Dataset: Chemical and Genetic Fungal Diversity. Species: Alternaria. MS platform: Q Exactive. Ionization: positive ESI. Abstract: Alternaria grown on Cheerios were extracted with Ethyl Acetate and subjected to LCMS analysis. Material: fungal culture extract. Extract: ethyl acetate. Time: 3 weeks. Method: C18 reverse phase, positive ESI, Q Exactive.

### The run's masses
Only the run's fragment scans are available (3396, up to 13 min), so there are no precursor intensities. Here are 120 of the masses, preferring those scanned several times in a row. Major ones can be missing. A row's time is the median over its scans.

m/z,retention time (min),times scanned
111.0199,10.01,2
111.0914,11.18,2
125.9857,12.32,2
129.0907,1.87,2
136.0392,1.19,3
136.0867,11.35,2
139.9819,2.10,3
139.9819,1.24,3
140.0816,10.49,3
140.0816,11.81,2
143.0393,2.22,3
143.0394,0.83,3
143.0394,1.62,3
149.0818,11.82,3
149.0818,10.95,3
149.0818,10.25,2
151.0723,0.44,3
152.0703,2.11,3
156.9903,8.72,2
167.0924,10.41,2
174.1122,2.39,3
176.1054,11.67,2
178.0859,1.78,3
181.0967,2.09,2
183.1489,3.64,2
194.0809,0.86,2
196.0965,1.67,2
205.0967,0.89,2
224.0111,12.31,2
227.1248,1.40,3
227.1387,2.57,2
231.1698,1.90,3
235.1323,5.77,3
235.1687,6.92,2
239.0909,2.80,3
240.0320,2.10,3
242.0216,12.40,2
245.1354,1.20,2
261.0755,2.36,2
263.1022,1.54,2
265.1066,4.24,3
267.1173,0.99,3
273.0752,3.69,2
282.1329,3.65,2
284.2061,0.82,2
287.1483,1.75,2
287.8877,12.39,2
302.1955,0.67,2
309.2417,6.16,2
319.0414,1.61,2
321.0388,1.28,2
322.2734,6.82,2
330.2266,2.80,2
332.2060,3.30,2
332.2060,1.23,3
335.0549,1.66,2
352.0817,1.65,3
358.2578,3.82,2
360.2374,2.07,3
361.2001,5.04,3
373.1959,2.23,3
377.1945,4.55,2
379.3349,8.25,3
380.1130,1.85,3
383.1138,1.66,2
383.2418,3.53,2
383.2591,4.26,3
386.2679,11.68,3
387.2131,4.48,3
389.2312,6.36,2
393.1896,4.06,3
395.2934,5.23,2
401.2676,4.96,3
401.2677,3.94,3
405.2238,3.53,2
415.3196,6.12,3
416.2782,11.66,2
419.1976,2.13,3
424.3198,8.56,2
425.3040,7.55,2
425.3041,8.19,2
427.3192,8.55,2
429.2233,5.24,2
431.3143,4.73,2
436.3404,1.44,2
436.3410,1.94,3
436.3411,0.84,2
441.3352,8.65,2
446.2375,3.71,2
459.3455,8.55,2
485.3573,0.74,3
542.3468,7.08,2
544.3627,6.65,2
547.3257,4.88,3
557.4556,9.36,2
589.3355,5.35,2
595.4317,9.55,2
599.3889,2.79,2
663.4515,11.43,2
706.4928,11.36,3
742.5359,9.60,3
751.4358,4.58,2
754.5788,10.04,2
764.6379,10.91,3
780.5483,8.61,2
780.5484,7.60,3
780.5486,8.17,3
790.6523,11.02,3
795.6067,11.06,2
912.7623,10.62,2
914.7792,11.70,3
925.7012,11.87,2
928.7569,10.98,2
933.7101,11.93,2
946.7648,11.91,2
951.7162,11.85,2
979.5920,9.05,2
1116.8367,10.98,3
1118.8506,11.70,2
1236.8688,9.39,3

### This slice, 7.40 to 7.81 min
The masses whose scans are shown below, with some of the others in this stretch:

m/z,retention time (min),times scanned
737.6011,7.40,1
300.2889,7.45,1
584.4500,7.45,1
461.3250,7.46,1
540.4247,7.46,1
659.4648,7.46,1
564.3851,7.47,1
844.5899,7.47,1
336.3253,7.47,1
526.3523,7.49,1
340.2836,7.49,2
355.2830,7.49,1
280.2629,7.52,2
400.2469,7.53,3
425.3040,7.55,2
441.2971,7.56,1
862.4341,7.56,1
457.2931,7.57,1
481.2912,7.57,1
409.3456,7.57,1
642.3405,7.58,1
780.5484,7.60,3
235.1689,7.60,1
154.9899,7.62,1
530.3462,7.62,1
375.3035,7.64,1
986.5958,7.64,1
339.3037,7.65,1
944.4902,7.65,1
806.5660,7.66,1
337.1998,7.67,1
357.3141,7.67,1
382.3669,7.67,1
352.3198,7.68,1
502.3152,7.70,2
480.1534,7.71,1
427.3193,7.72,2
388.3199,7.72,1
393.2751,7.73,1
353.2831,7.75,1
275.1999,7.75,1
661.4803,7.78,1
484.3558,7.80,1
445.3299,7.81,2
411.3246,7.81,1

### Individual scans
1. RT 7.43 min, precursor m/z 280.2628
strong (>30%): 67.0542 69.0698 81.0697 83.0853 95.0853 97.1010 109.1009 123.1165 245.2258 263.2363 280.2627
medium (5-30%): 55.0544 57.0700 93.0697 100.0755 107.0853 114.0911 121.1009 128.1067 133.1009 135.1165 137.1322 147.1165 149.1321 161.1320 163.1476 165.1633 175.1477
Ion formula C18H34NO+; adduct and structure open.
Peak formulas, by exact mass: m/z 280.2627 C18H34NO+ (precursor) | m/z 263.2363 C18H31O+ (loss of NH3) | m/z 245.2258 C18H29+ (loss of H2O + NH3) | m/z 165.1633 C12H21+ (loss of C6H13NO) | m/z 163.1476 C12H19+ (loss of C6H15NO) | m/z 149.1321 C11H17+ (loss of C7H17NO) | m/z 147.1165 C11H15+ | m/z 137.1322 C10H17+ (loss of C8H17NO) | m/z 135.1165 C10H15+ (loss of C8H19NO) | m/z 128.1067 C7H14NO+ (loss of C11H20) | m/z 123.1165 C9H15+ (loss of C9H19NO) | m/z 114.0911 C6H12NO+ (loss of C12H22) | m/z 109.1009 C8H13+ (loss of C10H21NO) | m/z 107.0853 C8H11+ (loss of C10H23NO) | m/z 100.0755 C5H10NO+ (loss of C13H24) | m/z 97.1010 C7H13+ (loss of C11H21NO) | m/z 95.0853 C7H11+ (loss of C11H23NO) | m/z 93.0697 C7H9+ (loss of C11H25NO) | m/z 83.0853 C6H11+ (loss of C12H23NO) | m/z 81.0697 C6H9+ (loss of C12H25NO) | m/z 69.0698 C5H9+ | m/z 67.0542 C5H7+ | m/z 57.0700 C4H9+ | m/z 55.0544 C4H7+

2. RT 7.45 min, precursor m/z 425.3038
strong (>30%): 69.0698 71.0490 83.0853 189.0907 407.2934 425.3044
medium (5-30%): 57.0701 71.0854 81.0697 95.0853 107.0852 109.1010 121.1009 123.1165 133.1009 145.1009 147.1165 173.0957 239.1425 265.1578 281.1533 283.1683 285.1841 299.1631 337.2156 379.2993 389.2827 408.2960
Ion formula C28H41O3+; adduct and structure open.
Peak formulas, by exact mass: m/z 425.3044 C28H41O3+ (precursor) | m/z 407.2934 C28H39O2+ (loss of H2O) | m/z 389.2827 C28H37O+ (loss of 2 H2O) | m/z 379.2993 C27H39O+ (loss of CH2O2) | m/z 337.2156 C23H29O2+ (loss of C5H12O) | m/z 299.1631 C19H23O3+ (loss of C9H18) | m/z 285.1841 C19H25O2+ (loss of C9H16O) | m/z 283.1683 C19H23O2+ (loss of C9H18O) | m/z 281.1533 C19H21O2+ (loss of C9H20O) | m/z 265.1578 C19H21O+ (loss of C9H20O2) | m/z 239.1425 C17H19O+ (loss of C11H22O2) | m/z 189.0907 C12H13O2+ | m/z 173.0957 C12H13O+ | m/z 147.1165 C11H15+ | m/z 145.1009 C11H13+ | m/z 123.1165 C9H15+ | m/z 109.1010 C8H13+ | m/z 107.0852 C8H11+ | m/z 95.0853 C7H11+ | m/z 83.0853 C6H11+ | m/z 81.0697 C6H9+ | m/z 71.0854 C5H11+ | m/z 71.0490 C4H7O+ | m/z 69.0698 C5H9+ | m/z 57.0701 C4H9+

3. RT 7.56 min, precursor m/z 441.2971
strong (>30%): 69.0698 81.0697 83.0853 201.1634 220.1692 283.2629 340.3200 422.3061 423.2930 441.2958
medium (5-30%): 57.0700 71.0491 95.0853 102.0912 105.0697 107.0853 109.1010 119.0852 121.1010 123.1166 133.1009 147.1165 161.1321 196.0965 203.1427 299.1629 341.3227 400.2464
Low-mass fragments fit 161.1321 C12H17+, 147.1165 C11H15+, 123.1166 C9H15+, 119.0852 C9H11+, 109.1010 C8H13+, 107.0853 C8H11+, 105.0697 C8H9+, 102.0912 C5H12NO+, 95.0853 C7H11+, 83.0853 C6H11+, 81.0697 C6H9+, 71.0491 C4H7O+, 69.0698 C5H9+, 57.0700 C4H9+. No confident formula. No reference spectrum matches.

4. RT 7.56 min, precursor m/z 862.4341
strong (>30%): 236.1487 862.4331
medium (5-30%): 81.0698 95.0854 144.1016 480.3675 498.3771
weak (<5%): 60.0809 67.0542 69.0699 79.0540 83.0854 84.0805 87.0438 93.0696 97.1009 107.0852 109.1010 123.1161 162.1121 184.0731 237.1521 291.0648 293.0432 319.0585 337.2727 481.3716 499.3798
Low-mass fragments fit 144.1016 C7H14NO2+, 95.0854 C7H11+, 81.0698 C6H9+. No confident formula. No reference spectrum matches.

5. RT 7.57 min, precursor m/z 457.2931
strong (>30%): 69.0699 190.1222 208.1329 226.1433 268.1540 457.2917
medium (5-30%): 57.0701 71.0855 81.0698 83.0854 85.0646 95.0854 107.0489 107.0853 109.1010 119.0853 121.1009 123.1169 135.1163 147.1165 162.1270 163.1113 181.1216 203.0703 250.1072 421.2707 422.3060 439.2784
Tentative composition C28H41O5+. A better scan would help confirm this.
Peak formulas, by exact mass: m/z 457.2917 C28H41O5+ (precursor) | m/z 203.0703 C12H11O3+ | m/z 181.1216 C11H17O2+ | m/z 163.1113 C11H15O+ | m/z 147.1165 C11H15+ | m/z 135.1163 C10H15+ | m/z 123.1169 C9H15+ | m/z 119.0853 C9H11+ | m/z 109.1010 C8H13+ | m/z 107.0853 C8H11+ | m/z 107.0489 C7H7O+ | m/z 95.0854 C7H11+ | m/z 85.0646 C5H9O+ | m/z 83.0854 C6H11+ | m/z 81.0698 C6H9+ | m/z 71.0855 C5H11+ | m/z 69.0699 C5H9+ | m/z 57.0701 C4H9+

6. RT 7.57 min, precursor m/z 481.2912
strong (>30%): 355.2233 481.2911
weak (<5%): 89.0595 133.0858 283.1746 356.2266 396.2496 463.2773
Likely formula C28H42O5 ([M+Na]+, ion C28H42NaO5+).
Peak formulas, by exact mass: m/z 481.2911 C28H42NaO5+ (precursor) | m/z 355.2233 C21H32NaO3+ (loss of C7H10O2)

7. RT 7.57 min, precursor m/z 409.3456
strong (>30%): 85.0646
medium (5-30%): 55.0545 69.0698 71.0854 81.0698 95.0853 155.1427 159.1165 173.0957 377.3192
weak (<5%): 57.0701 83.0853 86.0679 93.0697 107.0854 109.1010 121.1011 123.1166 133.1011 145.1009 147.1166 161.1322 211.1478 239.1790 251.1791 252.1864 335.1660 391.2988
Ion formula C29H45O+; adduct and structure open.
Peak formulas, by exact mass: m/z 377.3192 C28H41+ (loss of CH4O) | m/z 173.0957 C12H13O+ | m/z 159.1165 C12H15+ | m/z 155.1427 C10H19O+ | m/z 95.0853 C7H11+ | m/z 85.0646 C5H9O+ | m/z 83.0853 C6H11+ | m/z 81.0698 C6H9+ | m/z 71.0854 C5H11+ | m/z 69.0698 C5H9+ | m/z 55.0545 C4H7+

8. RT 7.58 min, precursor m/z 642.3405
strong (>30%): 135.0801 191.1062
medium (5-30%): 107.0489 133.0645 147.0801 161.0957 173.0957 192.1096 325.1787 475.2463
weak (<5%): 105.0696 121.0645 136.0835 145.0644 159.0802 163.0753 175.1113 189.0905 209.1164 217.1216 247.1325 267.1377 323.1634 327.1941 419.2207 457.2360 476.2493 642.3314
Likely CC(C)(c1ccc(OCC(O)COc2ccc(C(C)(C)c3ccc(OCC4CO4)cc3)cc2)cc1)c1ccc(OCC2CO2)cc1 (C39H44O7, [M+NH4]+).
Peak formulas, by exact mass: m/z 475.2463 C30H35O5+ (loss of C9H13NO2) | m/z 325.1787 C21H25O3+ | m/z 191.1062 C12H15O2+ from *C(C)(C)c1ccc(OCC2CO2)cc1 | m/z 173.0957 C12H13O+ | m/z 161.0957 C11H13O+ | m/z 159.0802 C11H11O+ | m/z 147.0801 C10H11O+ | m/z 135.0801 C9H11O+ | m/z 133.0645 C9H9O+ | m/z 107.0489 C7H7O+
Structure candidates for C39H44O7 [M+NH4]+, most likely first: CC(C)(c1ccc(OCC(O)COc2ccc(C(C)(C)c3ccc(OCC4CO4)cc3)cc2)cc1)c1ccc(OCC2CO2)cc1 (70%) | not listed (30%)

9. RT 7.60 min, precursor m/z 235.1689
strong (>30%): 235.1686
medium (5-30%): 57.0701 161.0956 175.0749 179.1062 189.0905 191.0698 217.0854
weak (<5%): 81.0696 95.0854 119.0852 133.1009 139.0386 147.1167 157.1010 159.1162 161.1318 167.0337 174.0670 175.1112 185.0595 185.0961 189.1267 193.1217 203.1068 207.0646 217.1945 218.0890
Likely formula C15H22O2 ([M+H]+, ion C15H23O2+).

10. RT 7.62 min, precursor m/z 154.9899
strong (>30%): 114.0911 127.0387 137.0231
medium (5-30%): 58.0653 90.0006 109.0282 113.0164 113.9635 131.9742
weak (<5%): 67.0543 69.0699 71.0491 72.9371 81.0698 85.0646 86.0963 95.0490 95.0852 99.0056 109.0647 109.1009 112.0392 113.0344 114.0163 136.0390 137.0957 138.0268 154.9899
Reads as iron adduct ion (FeC4H7N2O+). A better scan would help confirm this.

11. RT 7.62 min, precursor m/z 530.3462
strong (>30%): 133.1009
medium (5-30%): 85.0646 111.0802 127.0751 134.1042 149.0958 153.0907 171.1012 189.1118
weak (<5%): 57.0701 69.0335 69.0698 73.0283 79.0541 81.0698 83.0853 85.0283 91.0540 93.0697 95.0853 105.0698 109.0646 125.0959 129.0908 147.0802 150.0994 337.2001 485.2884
Likely formula C31H44O6 ([M+NH4]+, ion C31H48NO6+).
Peak formulas, by exact mass: m/z 485.2884 C29H41O6+ (loss of C2H7N) | m/z 189.1118 C9H17O4+ | m/z 171.1012 C9H15O3+ | m/z 153.0907 C9H13O2+ | m/z 149.0958 C10H13O+ | m/z 127.0751 C7H11O2+ | m/z 111.0802 C7H11O+ | m/z 91.0540 C7H7+ | m/z 85.0646 C5H9O+

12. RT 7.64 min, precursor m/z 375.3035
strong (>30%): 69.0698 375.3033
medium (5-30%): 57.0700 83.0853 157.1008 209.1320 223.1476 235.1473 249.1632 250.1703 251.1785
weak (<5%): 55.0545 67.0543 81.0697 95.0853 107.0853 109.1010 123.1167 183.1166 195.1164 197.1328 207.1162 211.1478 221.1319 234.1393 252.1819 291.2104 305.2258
Ion formula C28H39+; adduct and structure open.
Peak formulas, by exact mass: m/z 375.3033 C28H39+ (precursor) | m/z 305.2258 C23H29+ (loss of C5H10) | m/z 291.2104 C22H27+ (loss of C6H12) | m/z 251.1785 C19H23+ (loss of C9H16) | m/z 250.1703 C19H22+• | m/z 249.1632 C19H21+ (loss of C9H18) | m/z 235.1473 C18H19+ (loss of C10H20) | m/z 223.1476 C17H19+ (loss of C11H20) | m/z 221.1319 C17H17+ (loss of C11H22) | m/z 211.1478 C16H19+ (loss of C12H20) | m/z 209.1320 C16H17+ (loss of C12H22) | m/z 207.1162 C16H15+ (loss of C12H24) | m/z 197.1328 C15H17+ (loss of C13H22) | m/z 195.1164 C15H15+ (loss of C13H24) | m/z 183.1166 C14H15+ (loss of C14H24) | m/z 157.1008 C12H13+ | m/z 123.1167 C9H15+ | m/z 109.1010 C8H13+ | m/z 107.0853 C8H11+ | m/z 95.0853 C7H11+ | m/z 83.0853 C6H11+ | m/z 81.0697 C6H9+ | m/z 69.0698 C5H9+ | m/z 67.0543 C5H7+ | m/z 57.0700 C4H9+ | m/z 55.0545 C4H7+

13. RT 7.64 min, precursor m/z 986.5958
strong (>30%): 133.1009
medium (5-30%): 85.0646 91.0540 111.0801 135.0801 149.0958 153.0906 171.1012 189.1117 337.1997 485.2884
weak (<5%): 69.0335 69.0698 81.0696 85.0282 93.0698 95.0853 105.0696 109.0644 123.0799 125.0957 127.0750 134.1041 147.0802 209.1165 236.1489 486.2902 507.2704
Likely CCCc1ccc(C2OC(C(O)CO)C3OC(c4ccc(CCC)cc4)OC(CCC)C3O2)cc1 (C29H40O6, [2M+NH4]+). Another ion of the same compound would help confirm this.
Peak formulas, by exact mass: m/z 485.2884 C29H41O6+ | m/z 337.1997 C19H29O5+ | m/z 189.1117 C9H17O4+ | m/z 171.1012 C9H15O3+ | m/z 153.0906 C9H13O2+ | m/z 149.0958 C10H13O+ | m/z 135.0801 C9H11O+ | m/z 127.0750 C7H11O2+ | m/z 111.0801 C7H11O+ | m/z 91.0540 C7H7+ benzyl/tropylium | m/z 85.0646 C5H9O+

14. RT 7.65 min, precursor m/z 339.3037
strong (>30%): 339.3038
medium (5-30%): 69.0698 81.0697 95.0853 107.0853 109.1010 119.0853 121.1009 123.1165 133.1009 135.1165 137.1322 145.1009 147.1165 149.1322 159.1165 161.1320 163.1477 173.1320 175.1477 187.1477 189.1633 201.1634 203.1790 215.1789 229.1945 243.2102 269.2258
Tentative composition C25H39+.
Peak formulas, by exact mass: m/z 339.3038 C25H39+ (precursor) | m/z 269.2258 C20H29+ (loss of C5H10) | m/z 243.2102 C18H27+ (loss of C7H12) | m/z 229.1945 C17H25+ (loss of C8H14) | m/z 215.1789 C16H23+ (loss of C9H16) | m/z 203.1790 C15H23+ (loss of C10H16) | m/z 201.1634 C15H21+ (loss of C10H18) | m/z 189.1633 C14H21+ (loss of C11H18) | m/z 187.1477 C14H19+ (loss of C11H20) | m/z 175.1477 C13H19+ (loss of C12H20) | m/z 173.1320 C13H17+ (loss of C12H22) | m/z 163.1477 C12H19+ (loss of C13H20) | m/z 161.1320 C12H17+ (loss of C13H22) | m/z 159.1165 C12H15+ (loss of C13H24) | m/z 149.1322 C11H17+ (loss of C14H22) | m/z 147.1165 C11H15+ (loss of C14H24) | m/z 145.1009 C11H13+ (loss of C14H26) | m/z 137.1322 C10H17+ | m/z 135.1165 C10H15+ | m/z 123.1165 C9H15+ | m/z 119.0853 C9H11+ | m/z 109.1010 C8H13+ | m/z 107.0853 C8H11+ | m/z 95.0853 C7H11+ | m/z 81.0697 C6H9+ | m/z 69.0698 C5H9+
Structure candidates for C25H42O2 [M+H-2H2O]+, most likely first: CC(=CCCC(C)C1CCC2(C)CC3(O)C(C)CCC3C(C)=CCC12)CO (11%) | CC(=CCCC(C)C1(O)CCC(C)=CCC=C(C)CCC=C(C)CC1)CO (4%) | not listed (85%)

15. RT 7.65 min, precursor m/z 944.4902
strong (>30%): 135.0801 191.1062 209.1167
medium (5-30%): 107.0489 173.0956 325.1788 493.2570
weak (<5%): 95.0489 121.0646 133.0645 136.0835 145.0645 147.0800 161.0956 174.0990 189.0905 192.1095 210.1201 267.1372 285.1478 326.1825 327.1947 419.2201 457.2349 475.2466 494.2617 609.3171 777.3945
Likely formula C57H66O11 ([M+NH4]+, ion C57H70NO11+).
Peak formulas, by exact mass: m/z 493.2570 C30H37O6+ | m/z 325.1788 C21H25O3+ | m/z 209.1167 C12H17O3+ | m/z 191.1062 C12H15O2+ | m/z 173.0956 C12H13O+ | m/z 135.0801 C9H11O+ | m/z 133.0645 C9H9O+ | m/z 107.0489 C7H7O+
Structure candidates for C57H66O11 [M+NH4]+, most likely first: CC(C)(c1ccc(OCC(O)CO)cc1)c1ccc(OCC(O)COc2ccc(C(C)(C)c3ccc(OCC(O)COc4ccc(C(C)(C)c5ccc(OCC6CO6)cc5)cc4)cc3)cc2)cc1 (in silico) (16%) | not listed (84%)

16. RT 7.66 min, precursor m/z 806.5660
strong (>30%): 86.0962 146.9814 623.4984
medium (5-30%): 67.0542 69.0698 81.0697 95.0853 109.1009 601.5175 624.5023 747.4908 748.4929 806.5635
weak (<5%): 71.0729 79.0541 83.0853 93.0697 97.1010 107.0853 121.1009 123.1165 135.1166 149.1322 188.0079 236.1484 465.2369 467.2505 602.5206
Likely formula C44H82NO8P ([M+Na]+, ion C44H82NNaO8P+).
Peak formulas, by exact mass: m/z 806.5635 C44H82NNaO8P+ (precursor) | m/z 747.4908 C41H73NaO8P+ (loss of C3H9N) | m/z 188.0079 C4H8NNaO4P+ | m/z 146.9814 C2H5NaO4P+ | m/z 109.1009 C8H13+ | m/z 95.0853 C7H11+ | m/z 86.0962 C5H12N+ | m/z 83.0853 C6H11+ | m/z 81.0697 C6H9+ | m/z 69.0698 C5H9+ | m/z 67.0542 C5H7+

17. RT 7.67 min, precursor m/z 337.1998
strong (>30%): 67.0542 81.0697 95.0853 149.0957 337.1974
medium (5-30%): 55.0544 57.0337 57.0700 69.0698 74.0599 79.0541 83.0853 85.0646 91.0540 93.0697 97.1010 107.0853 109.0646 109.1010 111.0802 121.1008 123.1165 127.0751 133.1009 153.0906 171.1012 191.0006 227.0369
Low-mass fragments fit 171.1012 C9H15O3+, 149.0957 C10H13O+, 127.0751 C7H11O2+, 123.1165 C9H15+, 111.0802 C7H11O+, 109.1010 C8H13+, 109.0646 C7H9O+, 107.0853 C8H11+, 97.1010 C7H13+, 95.0853 C7H11+, 93.0697 C7H9+, 91.0540 C7H7+, 85.0646 C5H9O+, 83.0853 C6H11+, 81.0697 C6H9+, 79.0541 C6H7+, 74.0599 C3H8NO+, 69.0698 C5H9+, 67.0542 C5H7+, 57.0700 C4H9+, 57.0337 C3H5O+, 55.0544 C4H7+. No confident formula. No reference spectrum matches.

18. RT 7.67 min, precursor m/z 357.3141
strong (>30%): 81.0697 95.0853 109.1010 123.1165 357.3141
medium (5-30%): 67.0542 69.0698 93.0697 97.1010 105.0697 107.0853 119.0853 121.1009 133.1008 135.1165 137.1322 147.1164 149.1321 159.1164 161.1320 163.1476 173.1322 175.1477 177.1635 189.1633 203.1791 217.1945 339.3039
Ion formula C25H41O+; adduct and structure open.
Peak formulas, by exact mass: m/z 357.3141 C25H41O+ (precursor) | m/z 339.3039 C25H39+ (loss of H2O) | m/z 217.1945 C16H25+ (loss of C9H16O) | m/z 203.1791 C15H23+ (loss of C10H18O) | m/z 189.1633 C14H21+ (loss of C11H20O) | m/z 177.1635 C13H21+ (loss of C12H20O) | m/z 175.1477 C13H19+ (loss of C12H22O) | m/z 173.1322 C13H17+ (loss of C12H24O) | m/z 163.1476 C12H19+ (loss of C13H22O) | m/z 161.1320 C12H17+ (loss of C13H24O) | m/z 159.1164 C12H15+ (loss of C13H26O) | m/z 149.1321 C11H17+ | m/z 147.1164 C11H15+ | m/z 137.1322 C10H17+ | m/z 135.1165 C10H15+ | m/z 123.1165 C9H15+ | m/z 119.0853 C9H11+ | m/z 109.1010 C8H13+ | m/z 107.0853 C8H11+ | m/z 105.0697 C8H9+ | m/z 97.1010 C7H13+ | m/z 95.0853 C7H11+ | m/z 93.0697 C7H9+ | m/z 81.0697 C6H9+ | m/z 69.0698 C5H9+ | m/z 67.0542 C5H7+

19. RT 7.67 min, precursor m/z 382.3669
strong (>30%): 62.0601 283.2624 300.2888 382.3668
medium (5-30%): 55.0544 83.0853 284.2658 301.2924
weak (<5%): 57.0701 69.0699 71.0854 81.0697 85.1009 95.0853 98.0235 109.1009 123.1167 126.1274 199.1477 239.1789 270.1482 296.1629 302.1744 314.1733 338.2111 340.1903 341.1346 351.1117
NAE 22:1, C24H47NO2, [M+H]+; N-acylethanolamine by its class-specific fragments.
Peak formulas, by exact mass: m/z 382.3668 C24H48NO2+ (precursor) | m/z 300.2888 C18H38NO2+ (loss of C6H10) | m/z 283.2624 C18H35O2+ (loss of C6H13N) | m/z 126.1274 C8H16N+ | m/z 95.0853 C7H11+ | m/z 83.0853 C6H11+ | m/z 81.0697 C6H9+ | m/z 62.0601 C2H8NO+ | m/z 55.0544 C4H7+

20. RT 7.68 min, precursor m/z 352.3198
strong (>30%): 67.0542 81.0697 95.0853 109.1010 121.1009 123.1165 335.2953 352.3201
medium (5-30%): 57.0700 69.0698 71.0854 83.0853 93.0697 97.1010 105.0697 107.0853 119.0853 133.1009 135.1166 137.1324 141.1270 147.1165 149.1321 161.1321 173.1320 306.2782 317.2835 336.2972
A weak lead: FA 22:3, C22H38O2, [M+NH4]+.
Peak formulas, by exact mass: m/z 352.3201 C22H42NO2+ (precursor) | m/z 317.2835 C22H37O+ (loss of H2O + NH3) | m/z 306.2782 C20H36NO+ (loss of C2H6O) | m/z 173.1320 C13H17+ | m/z 161.1321 C12H17+ | m/z 149.1321 C11H17+ | m/z 147.1165 C11H15+ | m/z 141.1270 C9H17O+ | m/z 137.1324 C10H17+ | m/z 135.1166 C10H15+ | m/z 123.1165 C9H15+ | m/z 119.0853 C9H11+ | m/z 109.1010 C8H13+ | m/z 107.0853 C8H11+ | m/z 105.0697 C8H9+ | m/z 97.1010 C7H13+ | m/z 95.0853 C7H11+ | m/z 93.0697 C7H9+ | m/z 83.0853 C6H11+ | m/z 81.0697 C6H9+ | m/z 71.0854 C5H11+ | m/z 69.0698 C5H9+ | m/z 67.0542 C5H7+ | m/z 57.0700 C4H9+

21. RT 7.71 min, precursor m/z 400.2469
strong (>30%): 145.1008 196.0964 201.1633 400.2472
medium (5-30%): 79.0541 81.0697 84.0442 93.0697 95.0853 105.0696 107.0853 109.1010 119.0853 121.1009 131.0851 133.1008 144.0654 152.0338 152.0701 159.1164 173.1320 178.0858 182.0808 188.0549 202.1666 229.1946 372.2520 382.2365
[M+H]+, C24H33NO4, CC=CC=CC1C=CC2CC(C)CCC2C1(C)C(O)=C1C(=O)C(C(C)O)N=C1O, Altersetin [level 2] Ambiguous: CC=CC=CC1C=CC2CC(C)CCC2C1(C)C(=O)c1c(O)[nH]c(C(C)O)c1O fits too.
Peak formulas, by exact mass: m/z 400.2472 C24H34NO4+ (precursor) | m/z 382.2365 C24H32NO3+ (loss of H2O) | m/z 201.1633 C15H21+ (loss of C9H13NO4) | m/z 196.0964 C10H14NO3+ | m/z 182.0808 C9H12NO3+ | m/z 178.0858 C10H12NO2+ | m/z 173.1320 C13H17+ | m/z 159.1164 C12H15+ | m/z 152.0701 C8H10NO2+ | m/z 152.0338 C7H6NO3+ | m/z 145.1008 C11H13+ | m/z 131.0851 C10H11+ | m/z 119.0853 C9H11+ | m/z 109.1010 C8H13+ | m/z 107.0853 C8H11+ | m/z 105.0696 C8H9+ | m/z 95.0853 C7H11+ | m/z 93.0697 C7H9+ | m/z 84.0442 C4H6NO+ | m/z 81.0697 C6H9+ | m/z 79.0541 C6H7+

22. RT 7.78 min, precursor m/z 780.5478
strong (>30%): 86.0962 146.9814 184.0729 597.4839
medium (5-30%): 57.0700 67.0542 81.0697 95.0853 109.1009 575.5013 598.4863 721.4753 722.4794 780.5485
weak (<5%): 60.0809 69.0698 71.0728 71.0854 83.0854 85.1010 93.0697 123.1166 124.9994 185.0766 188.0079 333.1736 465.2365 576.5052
Likely formula C42H80NO8P ([M+Na]+, ion C42H80NNaO8P+).
Peak formulas, by exact mass: m/z 780.5485 C42H80NNaO8P+ (precursor) | m/z 721.4753 C39H71NaO8P+ (loss of C3H9N) | m/z 188.0079 C4H8NNaO4P+ | m/z 146.9814 C2H5NaO4P+ | m/z 109.1009 C8H13+ | m/z 95.0853 C7H11+ | m/z 86.0962 C5H12N+ | m/z 83.0854 C6H11+ | m/z 81.0697 C6H9+ | m/z 71.0854 C5H11+ | m/z 67.0542 C5H7+ | m/z 57.0700 C4H9+

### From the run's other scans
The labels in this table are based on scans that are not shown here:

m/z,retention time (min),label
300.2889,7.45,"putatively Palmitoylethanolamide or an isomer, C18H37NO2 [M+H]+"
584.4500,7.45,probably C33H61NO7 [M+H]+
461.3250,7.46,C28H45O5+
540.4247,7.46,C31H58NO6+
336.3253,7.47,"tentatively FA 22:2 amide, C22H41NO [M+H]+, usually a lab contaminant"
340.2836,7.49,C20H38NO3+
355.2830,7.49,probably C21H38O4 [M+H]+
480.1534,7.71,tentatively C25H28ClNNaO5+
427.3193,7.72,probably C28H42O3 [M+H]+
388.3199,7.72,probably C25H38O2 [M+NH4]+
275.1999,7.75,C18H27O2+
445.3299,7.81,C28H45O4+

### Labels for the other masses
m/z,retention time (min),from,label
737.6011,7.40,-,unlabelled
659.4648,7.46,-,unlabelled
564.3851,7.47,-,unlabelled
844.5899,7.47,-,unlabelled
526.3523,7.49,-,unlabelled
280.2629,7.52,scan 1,C18H34NO+
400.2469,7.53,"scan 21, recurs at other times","putatively Altersetin or an isomer, C24H33NO4 [M+H]+ (perhaps background, or a peak's tail)"
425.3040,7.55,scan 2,C28H41O3+
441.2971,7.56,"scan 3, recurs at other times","unlabelled (perhaps background, or a peak's tail)"
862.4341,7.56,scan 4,unlabelled
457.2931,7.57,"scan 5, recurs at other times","tentatively C28H41O5+ (perhaps background, or a peak's tail)"
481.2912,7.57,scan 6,probably C28H42O5 [M+Na]+
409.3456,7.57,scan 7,C29H45O+
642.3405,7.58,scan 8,"likely CC(C)(c1ccc(OCC(O)COc2ccc(C(C)(C)c3ccc(OCC4CO4)cc3)cc2)cc1)c1ccc(OCC2CO2)cc1, C39H44O7 [M+NH4]+, usually a lab contaminant"
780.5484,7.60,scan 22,probably C42H80NO8P [M+Na]+
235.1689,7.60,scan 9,probably C15H22O2 [M+H]+
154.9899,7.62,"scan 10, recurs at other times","probably an iron adduct ion (perhaps background, or a peak's tail)"
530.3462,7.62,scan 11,probably C31H44O6 [M+NH4]+
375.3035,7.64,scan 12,C28H39+
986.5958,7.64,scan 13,"likely CCCc1ccc(C2OC(C(O)CO)C3OC(c4ccc(CCC)cc4)OC(CCC)C3O2)cc1, C29H40O6 [2M+NH4]+"
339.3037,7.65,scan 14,tentatively C25H39+
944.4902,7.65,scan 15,probably C57H66O11 [M+NH4]+
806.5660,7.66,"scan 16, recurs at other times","probably C44H82NO8P [M+Na]+ (perhaps background, or a peak's tail)"
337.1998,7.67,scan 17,unlabelled
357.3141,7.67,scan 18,C25H41O+
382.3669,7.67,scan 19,"NAE 22:1, C24H47NO2 [M+H]+"
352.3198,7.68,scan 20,"tentatively FA 22:3, C22H38O2 [M+NH4]+"
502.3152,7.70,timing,probably [M+NH4]+ of the molecule that gives 986.5958 (C29H40O6)
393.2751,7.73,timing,probably [M+Na]+ of the molecule that gives 388.3199 (C25H38O2)
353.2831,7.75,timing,probably [M+H-H2O]+ of the molecule that gives 388.3199 (C25H38O2)
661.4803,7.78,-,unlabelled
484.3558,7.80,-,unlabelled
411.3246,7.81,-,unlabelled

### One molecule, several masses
- At 7.64 min, 2 masses probably come from one molecule, likely CCCc1ccc(C2OC(C(O)CO)C3OC(c4ccc(CCC)cc4)OC(CCC)C3O2)cc1 (C29H40O6): 986.5958 [2M+NH4]+ and 502.3152 [M+NH4]+.
- At 7.72 min, 3 masses probably come from one molecule, C25H38O2: 388.3199 [M+NH4]+, 393.2751 [M+Na]+ and 353.2831 [M+H-H2O]+.